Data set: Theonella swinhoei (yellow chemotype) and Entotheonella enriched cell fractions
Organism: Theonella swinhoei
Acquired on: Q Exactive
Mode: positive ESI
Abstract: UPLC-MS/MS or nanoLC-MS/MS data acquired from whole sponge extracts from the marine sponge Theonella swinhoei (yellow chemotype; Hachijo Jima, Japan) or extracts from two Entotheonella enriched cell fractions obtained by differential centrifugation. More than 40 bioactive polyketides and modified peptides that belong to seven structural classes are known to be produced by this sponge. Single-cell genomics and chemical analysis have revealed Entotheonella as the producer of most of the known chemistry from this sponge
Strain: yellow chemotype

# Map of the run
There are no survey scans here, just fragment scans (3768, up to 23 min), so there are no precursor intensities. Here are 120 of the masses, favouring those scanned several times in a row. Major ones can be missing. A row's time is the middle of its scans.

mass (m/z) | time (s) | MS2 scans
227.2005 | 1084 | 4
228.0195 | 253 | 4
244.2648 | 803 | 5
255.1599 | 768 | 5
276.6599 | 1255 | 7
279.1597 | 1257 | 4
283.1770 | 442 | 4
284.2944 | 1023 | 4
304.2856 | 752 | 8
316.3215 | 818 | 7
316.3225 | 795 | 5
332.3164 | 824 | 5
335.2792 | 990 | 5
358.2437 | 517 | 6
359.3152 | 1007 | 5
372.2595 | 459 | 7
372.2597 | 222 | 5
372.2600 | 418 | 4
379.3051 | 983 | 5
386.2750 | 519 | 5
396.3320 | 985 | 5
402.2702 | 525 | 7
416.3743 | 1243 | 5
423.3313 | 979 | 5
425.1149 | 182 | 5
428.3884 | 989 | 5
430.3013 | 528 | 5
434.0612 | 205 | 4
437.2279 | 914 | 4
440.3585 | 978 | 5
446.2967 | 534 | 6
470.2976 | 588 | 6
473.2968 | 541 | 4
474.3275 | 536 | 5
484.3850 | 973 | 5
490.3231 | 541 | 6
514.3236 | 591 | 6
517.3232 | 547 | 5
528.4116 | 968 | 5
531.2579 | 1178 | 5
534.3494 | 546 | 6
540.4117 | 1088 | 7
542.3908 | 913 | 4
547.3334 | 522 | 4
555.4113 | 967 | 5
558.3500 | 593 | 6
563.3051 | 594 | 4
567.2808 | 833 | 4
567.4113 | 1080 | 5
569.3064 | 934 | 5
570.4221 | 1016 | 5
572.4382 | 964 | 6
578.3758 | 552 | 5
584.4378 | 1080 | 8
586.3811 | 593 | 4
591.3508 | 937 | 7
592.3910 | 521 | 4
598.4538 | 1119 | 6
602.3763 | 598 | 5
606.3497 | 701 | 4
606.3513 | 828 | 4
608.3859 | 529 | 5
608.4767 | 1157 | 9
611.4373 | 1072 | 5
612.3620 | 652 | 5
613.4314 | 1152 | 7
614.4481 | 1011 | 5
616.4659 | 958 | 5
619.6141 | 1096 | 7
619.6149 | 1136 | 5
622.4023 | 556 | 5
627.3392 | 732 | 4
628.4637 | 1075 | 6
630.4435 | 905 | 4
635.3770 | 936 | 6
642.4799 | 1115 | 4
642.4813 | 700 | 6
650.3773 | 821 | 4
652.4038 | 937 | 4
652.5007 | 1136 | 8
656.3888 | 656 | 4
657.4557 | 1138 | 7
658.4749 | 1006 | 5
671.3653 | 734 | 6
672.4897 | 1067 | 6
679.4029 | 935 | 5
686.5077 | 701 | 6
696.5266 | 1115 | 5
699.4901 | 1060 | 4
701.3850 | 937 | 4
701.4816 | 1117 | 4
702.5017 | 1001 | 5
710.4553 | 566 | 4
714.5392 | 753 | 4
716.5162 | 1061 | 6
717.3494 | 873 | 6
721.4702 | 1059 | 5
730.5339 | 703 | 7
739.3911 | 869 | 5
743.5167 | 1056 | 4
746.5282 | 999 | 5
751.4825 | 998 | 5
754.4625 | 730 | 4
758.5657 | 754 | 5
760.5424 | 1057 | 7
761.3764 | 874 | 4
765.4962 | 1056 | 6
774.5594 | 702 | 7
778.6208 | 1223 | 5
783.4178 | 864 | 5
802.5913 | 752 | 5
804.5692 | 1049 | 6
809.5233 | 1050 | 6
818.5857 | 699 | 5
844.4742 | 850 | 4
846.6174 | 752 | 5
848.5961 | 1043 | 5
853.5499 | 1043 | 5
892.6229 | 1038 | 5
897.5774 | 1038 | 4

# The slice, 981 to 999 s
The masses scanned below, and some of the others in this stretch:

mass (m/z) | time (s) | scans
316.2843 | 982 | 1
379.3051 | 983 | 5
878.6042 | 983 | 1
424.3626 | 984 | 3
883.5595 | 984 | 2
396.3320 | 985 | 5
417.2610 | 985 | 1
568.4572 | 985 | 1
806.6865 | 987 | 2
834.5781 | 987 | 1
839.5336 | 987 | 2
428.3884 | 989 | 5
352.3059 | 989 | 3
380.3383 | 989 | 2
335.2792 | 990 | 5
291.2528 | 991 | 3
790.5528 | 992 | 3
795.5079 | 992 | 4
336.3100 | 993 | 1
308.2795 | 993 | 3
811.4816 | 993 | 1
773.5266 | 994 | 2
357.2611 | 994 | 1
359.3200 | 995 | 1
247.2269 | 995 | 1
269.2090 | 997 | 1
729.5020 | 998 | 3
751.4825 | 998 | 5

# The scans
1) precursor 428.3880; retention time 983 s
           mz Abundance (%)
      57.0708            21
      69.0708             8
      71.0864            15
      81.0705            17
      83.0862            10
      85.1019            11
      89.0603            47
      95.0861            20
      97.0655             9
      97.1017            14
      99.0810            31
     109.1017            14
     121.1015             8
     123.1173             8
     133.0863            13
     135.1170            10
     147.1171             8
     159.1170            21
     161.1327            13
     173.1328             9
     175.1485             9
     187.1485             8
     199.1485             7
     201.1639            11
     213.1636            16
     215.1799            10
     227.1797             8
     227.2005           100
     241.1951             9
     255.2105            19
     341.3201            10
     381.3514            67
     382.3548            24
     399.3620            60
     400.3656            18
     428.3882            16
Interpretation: Small ions: 173.1328 C13H17+, 161.1327 C12H17+, 159.1170 C12H15+, 147.1171 C11H15+, 135.1170 C10H15+, 123.1173 C9H15+, 121.1015 C9H13+, 109.1017 C8H13+, 99.0810 C6H11O+, 97.1017 C7H13+, 97.0655 C6H9O+, 95.0861 C7H11+, 89.0603 C4H9O2+, 85.1019 C6H13+, 83.0862 C6H11+, 81.0705 C6H9+, 71.0864 C5H11+, 69.0708 C5H9+, 57.0708 C4H9+. Commonly read as 89.0603 (polyethylene glycol unit), though other structures fit. No formula scored well. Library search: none.

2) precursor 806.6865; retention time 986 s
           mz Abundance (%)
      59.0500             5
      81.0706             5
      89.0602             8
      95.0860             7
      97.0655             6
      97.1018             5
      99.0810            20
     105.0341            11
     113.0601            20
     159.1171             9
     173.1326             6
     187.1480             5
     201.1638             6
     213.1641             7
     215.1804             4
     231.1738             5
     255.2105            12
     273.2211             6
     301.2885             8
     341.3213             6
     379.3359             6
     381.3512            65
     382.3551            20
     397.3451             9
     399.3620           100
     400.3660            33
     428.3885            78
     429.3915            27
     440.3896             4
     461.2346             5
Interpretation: Small ions: 173.1326 C13H17+, 159.1171 C12H15+, 113.0601 C6H9O2+, 99.0810 C6H11O+, 97.1018 C7H13+, 97.0655 C6H9O+, 95.0860 C7H11+, 89.0602 C4H9O2+. No formula scored well. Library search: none.

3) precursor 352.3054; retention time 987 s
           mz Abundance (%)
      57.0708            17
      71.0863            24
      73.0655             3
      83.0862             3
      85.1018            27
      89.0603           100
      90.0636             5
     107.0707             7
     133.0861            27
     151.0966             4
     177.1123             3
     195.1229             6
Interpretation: [M+NH4]+ of C18H38O5; a weak lead is 2-[2-[2-(2-decoxyethoxy)ethoxy]ethoxy]ethanol, CCCCCCCCCCOCCOCCOCCOCCO or something close to it. Likely class: Organooxygen compounds.
Peak formulas, by exact mass:
57.0708 C4H9+
71.0863 C5H11+
85.1018 C6H13+
107.0707 C4H11O3+
195.1229 C8H19O5+
Possible structures for C18H38O5 [M+NH4]+ (probability):
2-[2-[2-(2-decoxyethoxy)ethoxy]ethoxy]ethanol, CCCCCCCCCCOCCOCCOCCOCCO, p=0.47
2-[2-[2-[2-(8-methylnonoxy)ethoxy]ethoxy]ethoxy]ethanol, CC(C)CCCCCCCOCCOCCOCCOCCO, p=0.08
none of these, p=0.45

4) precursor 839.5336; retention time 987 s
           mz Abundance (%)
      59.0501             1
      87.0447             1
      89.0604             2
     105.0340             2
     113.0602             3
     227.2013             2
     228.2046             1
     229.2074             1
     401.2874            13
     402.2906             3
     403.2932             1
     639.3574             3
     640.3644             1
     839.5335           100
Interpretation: Likely CCCCCCCCCCCC(=O)OCCOCCOCCOCCOCCOCCOCCOCCOCCOCCOCCOCCOCCOCCO or a close isomer (C40H80O16, [M+Na]+). Likely class: Fatty Acyls. Another ion of the same compound would help confirm this.
Peak formulas, by exact mass:
59.0501 C3H7O+
87.0447 C4H7O2+
89.0604 C4H9O2+
105.0340 C7H5O+
113.0602 C6H9O2+
227.2013 C14H27O2+
639.3574 C28H56NaO14+
839.5335 C40H80NaO16+ (precursor)

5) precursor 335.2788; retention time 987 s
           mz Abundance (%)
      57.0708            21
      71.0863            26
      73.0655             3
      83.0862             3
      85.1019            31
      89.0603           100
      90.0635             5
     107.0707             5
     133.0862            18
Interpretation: Appears at about the same time as scan 3, and together they fit one molecule, C18H38O5, as [M+NH4]+ there and [M+H]+ here. [M+H]+ of C18H38O5; a weak lead is 2-[2-[2-(2-decoxyethoxy)ethoxy]ethoxy]ethanol, CCCCCCCCCCOCCOCCOCCOCCO or something close to it.
Peak formulas, by exact mass:
57.0708 C4H9+
71.0863 C5H11+
85.1019 C6H13+
107.0707 C4H11O3+

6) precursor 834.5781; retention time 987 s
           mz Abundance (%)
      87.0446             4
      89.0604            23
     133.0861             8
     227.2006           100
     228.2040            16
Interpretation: Appears at about the same time as scan 4, and together they fit one molecule, C40H80O16, as [M+Na]+ there and [M+NH4]+ here. Likely CCCCCCCCCCCC(=O)OCCOCCOCCOCCOCCOCCOCCOCCOCCOCCOCCOCCOCCOCCO or a close isomer (C40H80O16, [M+NH4]+).
Peak formulas, by exact mass:
89.0604 C4H9O2+
227.2006 C14H27O2+

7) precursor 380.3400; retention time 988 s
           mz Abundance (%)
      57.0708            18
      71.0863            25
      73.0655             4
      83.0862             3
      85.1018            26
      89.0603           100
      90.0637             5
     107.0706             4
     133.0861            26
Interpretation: [M+NH4]+ of C20H42O5; a weak lead is 3,6,9,12-Tetraoxatetracosan-1-ol, CCCCCCCCCCCCOCCOCCOCCOCCO or something close to it. Likely class: Organooxygen compounds.
Peak formulas, by exact mass:
57.0708 C4H9+
71.0863 C5H11+
73.0655 C4H9O+
85.1018 C6H13+

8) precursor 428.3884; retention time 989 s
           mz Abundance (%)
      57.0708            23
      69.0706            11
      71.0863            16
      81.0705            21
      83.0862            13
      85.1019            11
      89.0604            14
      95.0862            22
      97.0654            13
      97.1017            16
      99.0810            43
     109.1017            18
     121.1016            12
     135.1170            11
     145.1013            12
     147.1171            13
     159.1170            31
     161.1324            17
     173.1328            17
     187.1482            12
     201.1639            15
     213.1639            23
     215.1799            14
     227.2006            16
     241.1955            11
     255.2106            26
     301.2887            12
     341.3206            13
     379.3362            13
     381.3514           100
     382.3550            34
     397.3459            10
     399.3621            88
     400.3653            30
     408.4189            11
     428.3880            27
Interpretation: Neutral losses: CH5N to 397.3459. Ranked ion formulas (unconfirmed): C29H50NO+, score 0.77. Top candidate: [M+H]+ of C29H49NO. Assuming C29H50NO+: peaks explained: 399.3621 C28H47O+, 397.3459 C28H45O+, 381.3514 C28H45+, 379.3362 C28H43+, 341.3206 C25H41+, 301.2887 C22H37+, 255.2106 C19H27+, 241.1955 C18H25+, 215.1799 C16H23+, 213.1639 C16H21+, 201.1639 C15H21+, 187.1482 C14H19+, 173.1328 C13H17+, 161.1324 C12H17+, 159.1170 C12H15+, 147.1171 C11H15+, 145.1013 C11H13+, 135.1170 C10H15+, 121.1016 C9H13+, 109.1017 C8H13+, 99.0810 C6H11O+, 97.1017 C7H13+, 97.0654 C6H9O+, 95.0862 C7H11+, 85.1019 C6H13+, 83.0862 C6H11+, 81.0705 C6H9+, 71.0863 C5H11+, 69.0706 C5H9+, 57.0708 C4H9+. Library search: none.

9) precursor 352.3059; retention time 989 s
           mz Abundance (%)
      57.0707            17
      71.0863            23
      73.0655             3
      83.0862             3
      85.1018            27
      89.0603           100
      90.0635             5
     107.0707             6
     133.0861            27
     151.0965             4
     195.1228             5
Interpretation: [M+NH4]+ of C18H38O5; a weak lead is 2-[2-[2-(2-decoxyethoxy)ethoxy]ethoxy]ethanol, CCCCCCCCCCOCCOCCOCCOCCO or something close to it. Likely class: Organooxygen compounds.
Peak formulas, by exact mass:
57.0707 C4H9+
71.0863 C5H11+
85.1018 C6H13+
107.0707 C4H11O3+
195.1228 C8H19O5+
Possible structures for C18H38O5 [M+NH4]+ (probability):
2-[2-[2-(2-decoxyethoxy)ethoxy]ethoxy]ethanol, CCCCCCCCCCOCCOCCOCCOCCO, p=0.47
2-[2-[2-[2-(8-methylnonoxy)ethoxy]ethoxy]ethoxy]ethanol, CC(C)CCCCCCCOCCOCCOCCOCCO, p=0.08
none of these, p=0.45

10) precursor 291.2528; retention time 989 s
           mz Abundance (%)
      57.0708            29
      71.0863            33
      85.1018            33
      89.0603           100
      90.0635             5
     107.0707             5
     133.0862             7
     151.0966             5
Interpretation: [M+H]+ of C16H34O4; a weak lead is 2-[2-(2-decoxyethoxy)ethoxy]ethanol, CCCCCCCCCCOCCOCCOCCO or something close to it. Likely class: Organooxygen compounds.
Peak formulas, by exact mass:
57.0708 C4H9+
71.0863 C5H11+
85.1018 C6H13+
107.0707 C4H11O3+
151.0966 C6H15O4+

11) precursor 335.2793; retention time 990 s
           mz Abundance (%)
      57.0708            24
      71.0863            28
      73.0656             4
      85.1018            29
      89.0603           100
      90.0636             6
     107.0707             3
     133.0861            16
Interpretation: Elutes with scan 3, and the two masses fit one molecule, C18H38O5, as [M+NH4]+ there and [M+H]+ here. [M+H]+ of C18H38O5; a weak lead is 2-[2-[2-(2-decoxyethoxy)ethoxy]ethoxy]ethanol, CCCCCCCCCCOCCOCCOCCOCCO or something close to it. Likely class: Organooxygen compounds.
Peak formulas, by exact mass:
57.0708 C4H9+
71.0863 C5H11+
85.1018 C6H13+

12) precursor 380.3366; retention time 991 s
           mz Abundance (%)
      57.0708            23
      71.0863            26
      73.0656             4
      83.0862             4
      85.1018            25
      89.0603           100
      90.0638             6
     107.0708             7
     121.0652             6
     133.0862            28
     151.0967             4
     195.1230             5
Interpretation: [M+NH4]+ of C20H42O5; a weak lead is 3,6,9,12-Tetraoxatetracosan-1-ol, CCCCCCCCCCCCOCCOCCOCCOCCO or something close to it.
Peak formulas, by exact mass:
57.0708 C4H9+
71.0863 C5H11+
73.0656 C4H9O+
85.1018 C6H13+
107.0708 C4H11O3+
121.0652 C8H9O+
195.1230 C8H19O5+

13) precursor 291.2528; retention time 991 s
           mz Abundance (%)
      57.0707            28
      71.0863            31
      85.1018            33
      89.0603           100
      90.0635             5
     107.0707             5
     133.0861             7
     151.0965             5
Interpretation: [M+H]+ of C16H34O4; a weak lead is 2-[2-(2-decoxyethoxy)ethoxy]ethanol, CCCCCCCCCCOCCOCCOCCO or something close to it. Likely class: Organooxygen compounds.
Peak formulas, by exact mass:
57.0707 C4H9+
71.0863 C5H11+
85.1018 C6H13+
107.0707 C4H11O3+
151.0965 C6H15O4+

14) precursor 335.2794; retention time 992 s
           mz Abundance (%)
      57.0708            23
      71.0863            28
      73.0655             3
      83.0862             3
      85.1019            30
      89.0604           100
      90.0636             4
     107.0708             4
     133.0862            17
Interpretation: Comes out with scan 3, and together they fit one molecule, C18H38O5, as [M+NH4]+ there and [M+H]+ here. [M+H]+ of C18H38O5; a weak lead is 2-[2-[2-(2-decoxyethoxy)ethoxy]ethoxy]ethanol, CCCCCCCCCCOCCOCCOCCOCCO or something close to it. Likely class: Organooxygen compounds.
Peak formulas, by exact mass:
57.0708 C4H9+
71.0863 C5H11+
85.1019 C6H13+
107.0708 C4H11O3+

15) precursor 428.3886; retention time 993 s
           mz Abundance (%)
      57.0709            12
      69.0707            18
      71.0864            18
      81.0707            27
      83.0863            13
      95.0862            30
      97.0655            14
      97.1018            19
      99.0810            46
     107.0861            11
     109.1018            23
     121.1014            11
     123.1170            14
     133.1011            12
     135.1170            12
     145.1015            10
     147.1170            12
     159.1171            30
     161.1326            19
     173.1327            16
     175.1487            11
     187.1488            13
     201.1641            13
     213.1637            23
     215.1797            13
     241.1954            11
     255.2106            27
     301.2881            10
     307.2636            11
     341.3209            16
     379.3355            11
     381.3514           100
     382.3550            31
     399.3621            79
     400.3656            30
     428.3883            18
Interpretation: Ranked ion formulas (unconfirmed): C29H50NO+, score 0.82. Top candidate: [M+H]+ of C29H49NO. Assuming C29H50NO+: fragments: 399.3621 C28H47O+, 381.3514 C28H45+, 379.3355 C28H43+, 341.3209 C25H41+, 255.2106 C19H27+, 241.1954 C18H25+, 215.1797 C16H23+, 213.1637 C16H21+, 201.1641 C15H21+, 187.1488 C14H19+, 175.1487 C13H19+, 173.1327 C13H17+, 161.1326 C12H17+, 159.1171 C12H15+, 147.1170 C11H15+, 145.1015 C11H13+, 135.1170 C10H15+, 123.1170 C9H15+, 121.1014 C9H13+, 109.1018 C8H13+, 107.0861 C8H11+, 99.0810 C6H11O+, 97.1018 C7H13+, 97.0655 C6H9O+, 95.0862 C7H11+, 83.0863 C6H11+, 81.0707 C6H9+, 71.0864 C5H11+, 69.0707 C5H9+, 57.0709 C4H9+. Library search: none.

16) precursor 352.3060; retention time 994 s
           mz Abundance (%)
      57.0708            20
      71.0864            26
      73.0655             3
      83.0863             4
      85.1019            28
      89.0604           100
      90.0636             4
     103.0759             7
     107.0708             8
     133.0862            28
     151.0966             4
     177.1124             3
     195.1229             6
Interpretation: [M+NH4]+ of C18H38O5; a weak lead is 2-[2-[2-(2-decoxyethoxy)ethoxy]ethoxy]ethanol, CCCCCCCCCCOCCOCCOCCOCCO or something close to it. Likely class: Organooxygen compounds.
Peak formulas, by exact mass:
57.0708 C4H9+
71.0864 C5H11+
85.1019 C6H13+
103.0759 C5H11O2+
107.0708 C4H11O3+
151.0966 C6H15O4+
195.1229 C8H19O5+
Possible structures for C18H38O5 [M+NH4]+ (probability):
2-[2-[2-(2-decoxyethoxy)ethoxy]ethoxy]ethanol, CCCCCCCCCCOCCOCCOCCOCCO, p=0.46
2-[2-[2-[2-(8-methylnonoxy)ethoxy]ethoxy]ethoxy]ethanol, CC(C)CCCCCCCOCCOCCOCCOCCO, p=0.08
none of these, p=0.46

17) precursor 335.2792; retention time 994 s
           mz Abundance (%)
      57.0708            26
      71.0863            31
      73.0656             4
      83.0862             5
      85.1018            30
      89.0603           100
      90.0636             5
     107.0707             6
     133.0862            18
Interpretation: Comes out with scan 3, and together they fit one molecule, C18H38O5, as [M+NH4]+ there and [M+H]+ here. [M+H]+ of C18H38O5; a weak lead is 2-[2-[2-(2-decoxyethoxy)ethoxy]ethoxy]ethanol, CCCCCCCCCCOCCOCCOCCOCCO or something close to it.
Peak formulas, by exact mass:
57.0708 C4H9+
71.0863 C5H11+
83.0862 C6H11+
85.1018 C6H13+
107.0707 C4H11O3+

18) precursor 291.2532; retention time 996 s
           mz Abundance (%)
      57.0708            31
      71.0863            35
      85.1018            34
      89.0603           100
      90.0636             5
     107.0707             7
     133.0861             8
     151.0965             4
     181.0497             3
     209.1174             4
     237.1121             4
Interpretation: [M+H]+ of C16H34O4; a weak lead is 2-[2-(2-decoxyethoxy)ethoxy]ethanol, CCCCCCCCCCOCCOCCOCCO or something close to it.
Peak formulas, by exact mass:
57.0708 C4H9+
71.0863 C5H11+
85.1018 C6H13+
107.0707 C4H11O3+
151.0965 C6H15O4+

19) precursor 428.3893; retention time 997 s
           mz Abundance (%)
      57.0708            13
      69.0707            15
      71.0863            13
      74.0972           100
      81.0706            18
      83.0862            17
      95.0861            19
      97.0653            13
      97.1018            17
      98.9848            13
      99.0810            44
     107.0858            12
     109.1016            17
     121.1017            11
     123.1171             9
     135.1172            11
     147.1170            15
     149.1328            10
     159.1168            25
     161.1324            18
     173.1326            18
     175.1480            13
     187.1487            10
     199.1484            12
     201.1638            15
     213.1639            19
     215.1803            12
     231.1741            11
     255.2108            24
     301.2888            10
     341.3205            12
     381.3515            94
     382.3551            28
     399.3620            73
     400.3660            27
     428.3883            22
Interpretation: Ranked ion formulas (unconfirmed): C29H50NO+, score 0.86. Top candidate: [M+H]+ of C29H49NO. Assuming C29H50NO+: assigned product ions: 399.3620 C28H47O+, 381.3515 C28H45+, 341.3205 C25H41+, 301.2888 C22H37+, 255.2108 C19H27+, 231.1741 C16H23O+, 215.1803 C16H23+, 213.1639 C16H21+, 201.1638 C15H21+, 199.1484 C15H19+, 187.1487 C14H19+, 175.1480 C13H19+, 173.1326 C13H17+, 161.1324 C12H17+, 159.1168 C12H15+, 149.1328 C11H17+, 147.1170 C11H15+, 135.1172 C10H15+, 123.1171 C9H15+, 121.1017 C9H13+, 109.1016 C8H13+, 107.0858 C8H11+, 99.0810 C6H11O+, 97.1018 C7H13+, 97.0653 C6H9O+, 95.0861 C7H11+, 83.0862 C6H11+, 81.0706 C6H9+, 74.0972 C4H12N+, 71.0863 C5H11+, 69.0707 C5H9+, 57.0708 C4H9+. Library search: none.

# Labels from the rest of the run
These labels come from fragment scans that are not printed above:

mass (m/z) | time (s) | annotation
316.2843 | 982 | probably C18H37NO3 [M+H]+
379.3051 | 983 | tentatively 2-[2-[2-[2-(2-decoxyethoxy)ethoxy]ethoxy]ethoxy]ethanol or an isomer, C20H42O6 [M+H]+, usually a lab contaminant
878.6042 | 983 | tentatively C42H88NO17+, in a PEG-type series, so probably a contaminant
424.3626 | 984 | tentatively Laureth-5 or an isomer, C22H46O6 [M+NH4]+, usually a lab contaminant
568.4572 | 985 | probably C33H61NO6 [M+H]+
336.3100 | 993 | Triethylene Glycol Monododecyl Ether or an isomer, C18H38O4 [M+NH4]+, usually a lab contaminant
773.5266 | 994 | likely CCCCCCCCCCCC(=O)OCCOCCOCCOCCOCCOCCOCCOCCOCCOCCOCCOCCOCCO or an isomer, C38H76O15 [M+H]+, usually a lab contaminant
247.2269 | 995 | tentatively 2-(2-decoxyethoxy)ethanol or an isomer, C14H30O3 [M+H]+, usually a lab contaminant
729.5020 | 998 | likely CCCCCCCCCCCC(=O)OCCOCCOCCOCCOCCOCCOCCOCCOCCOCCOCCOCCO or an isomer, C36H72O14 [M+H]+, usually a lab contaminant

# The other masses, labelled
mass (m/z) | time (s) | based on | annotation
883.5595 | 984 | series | probably an ethoxylated polymer, in a series 44.026 Da apart in neutral mass
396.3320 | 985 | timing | probably [M+NH4]+ of the molecule that gives 379.3051 (C20H42O6), usually a lab contaminant
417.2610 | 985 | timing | probably [M+K]+ of the molecule that gives 379.3051 (C20H42O6), usually a lab contaminant
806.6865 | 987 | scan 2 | unknown
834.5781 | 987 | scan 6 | likely CCCCCCCCCCCC(=O)OCCOCCOCCOCCOCCOCCOCCOCCOCCOCCOCCOCCOCCOCCO or an isomer, C40H80O16 [M+NH4]+, usually a lab contaminant
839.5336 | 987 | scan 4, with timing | probably [M+Na]+ of the molecule that gives 834.5781 (C40H80O16), usually a lab contaminant
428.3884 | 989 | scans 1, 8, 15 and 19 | unknown
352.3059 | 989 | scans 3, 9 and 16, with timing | probably [M+NH4]+ of the molecule that gives 335.2792 (C18H38O5), usually a lab contaminant
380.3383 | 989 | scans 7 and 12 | tentatively 3,6,9,12-Tetraoxatetracosan-1-ol or an isomer, C20H42O5 [M+NH4]+, usually a lab contaminant
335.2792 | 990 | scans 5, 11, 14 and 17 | tentatively 2-[2-[2-(2-decoxyethoxy)ethoxy]ethoxy]ethanol or an isomer, C18H38O5 [M+H]+, usually a lab contaminant
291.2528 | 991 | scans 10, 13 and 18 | tentatively 2-[2-(2-decoxyethoxy)ethoxy]ethanol or an isomer, C16H34O4 [M+H]+, usually a lab contaminant
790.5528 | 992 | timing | probably [M+NH4]+ of the molecule that gives 773.5266 (C38H76O15), usually a lab contaminant
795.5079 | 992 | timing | probably [M+Na]+ of the molecule that gives 773.5266 (C38H76O15), usually a lab contaminant
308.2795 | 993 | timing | probably [M+NH4]+ of the molecule that gives 291.2528 (tentatively 2-[2-(2-decoxyethoxy)ethoxy]ethanol or an isomer), usually a lab contaminant
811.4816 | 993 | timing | probably [M+K]+ of the molecule that gives 773.5266 (C38H76O15), usually a lab contaminant
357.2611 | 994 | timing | probably [M+Na]+ of the molecule that gives 335.2792 (C18H38O5), usually a lab contaminant
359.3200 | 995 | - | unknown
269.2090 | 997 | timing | probably [M+Na]+ of the molecule that gives 247.2269 (tentatively 2-(2-decoxyethoxy)ethanol or an isomer), usually a lab contaminant
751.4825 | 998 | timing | probably [M+Na]+ of the molecule that gives 729.5020 (C36H72O14), usually a lab contaminant

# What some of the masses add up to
- At 983 s, 3 masses probably come from one molecule, tentatively 2-[2-[2-[2-(2-decoxyethoxy)ethoxy]ethoxy]ethoxy]ethanol or an isomer (C20H42O6), usually a lab contaminant: 379.3051 [M+H]+, 396.3320 [M+NH4]+ and 417.2610 [M+K]+.
- At 987 s, 2 masses probably come from one molecule, likely CCCCCCCCCCCC(=O)OCCOCCOCCOCCOCCOCCOCCOCCOCCOCCOCCOCCOCCOCCO or an isomer (C40H80O16), usually a lab contaminant: 834.5781 [M+NH4]+ and 839.5336 [M+Na]+.
- At 990 s, 3 masses probably come from one molecule, tentatively 2-[2-[2-(2-decoxyethoxy)ethoxy]ethoxy]ethanol or an isomer (C18H38O5), usually a lab contaminant: 335.2792 [M+H]+, 357.2611 [M+Na]+ and 352.3059 [M+NH4]+.
- At 991 s, 2 masses probably come from one molecule, tentatively 2-[2-(2-decoxyethoxy)ethoxy]ethanol or an isomer (C16H34O4), usually a lab contaminant: 291.2528 [M+H]+ and 308.2795 [M+NH4]+.
- At 994 s, 4 masses probably come from one molecule, likely CCCCCCCCCCCC(=O)OCCOCCOCCOCCOCCOCCOCCOCCOCCOCCOCCOCCOCCO or an isomer (C38H76O15), usually a lab contaminant: 773.5266 [M+H]+, 795.5079 [M+Na]+, 790.5528 [M+NH4]+ and 811.4816 [M+K]+.
- At 995 s, 2 masses probably come from one molecule, tentatively 2-(2-decoxyethoxy)ethanol or an isomer (C14H30O3), usually a lab contaminant: 247.2269 [M+H]+ and 269.2090 [M+Na]+.
- At 998 s, 2 masses probably come from one molecule, likely CCCCCCCCCCCC(=O)OCCOCCOCCOCCOCCOCCOCCOCCOCCOCCOCCOCCO or an isomer (C36H72O14), usually a lab contaminant: 729.5020 [M+H]+ and 751.4825 [M+Na]+.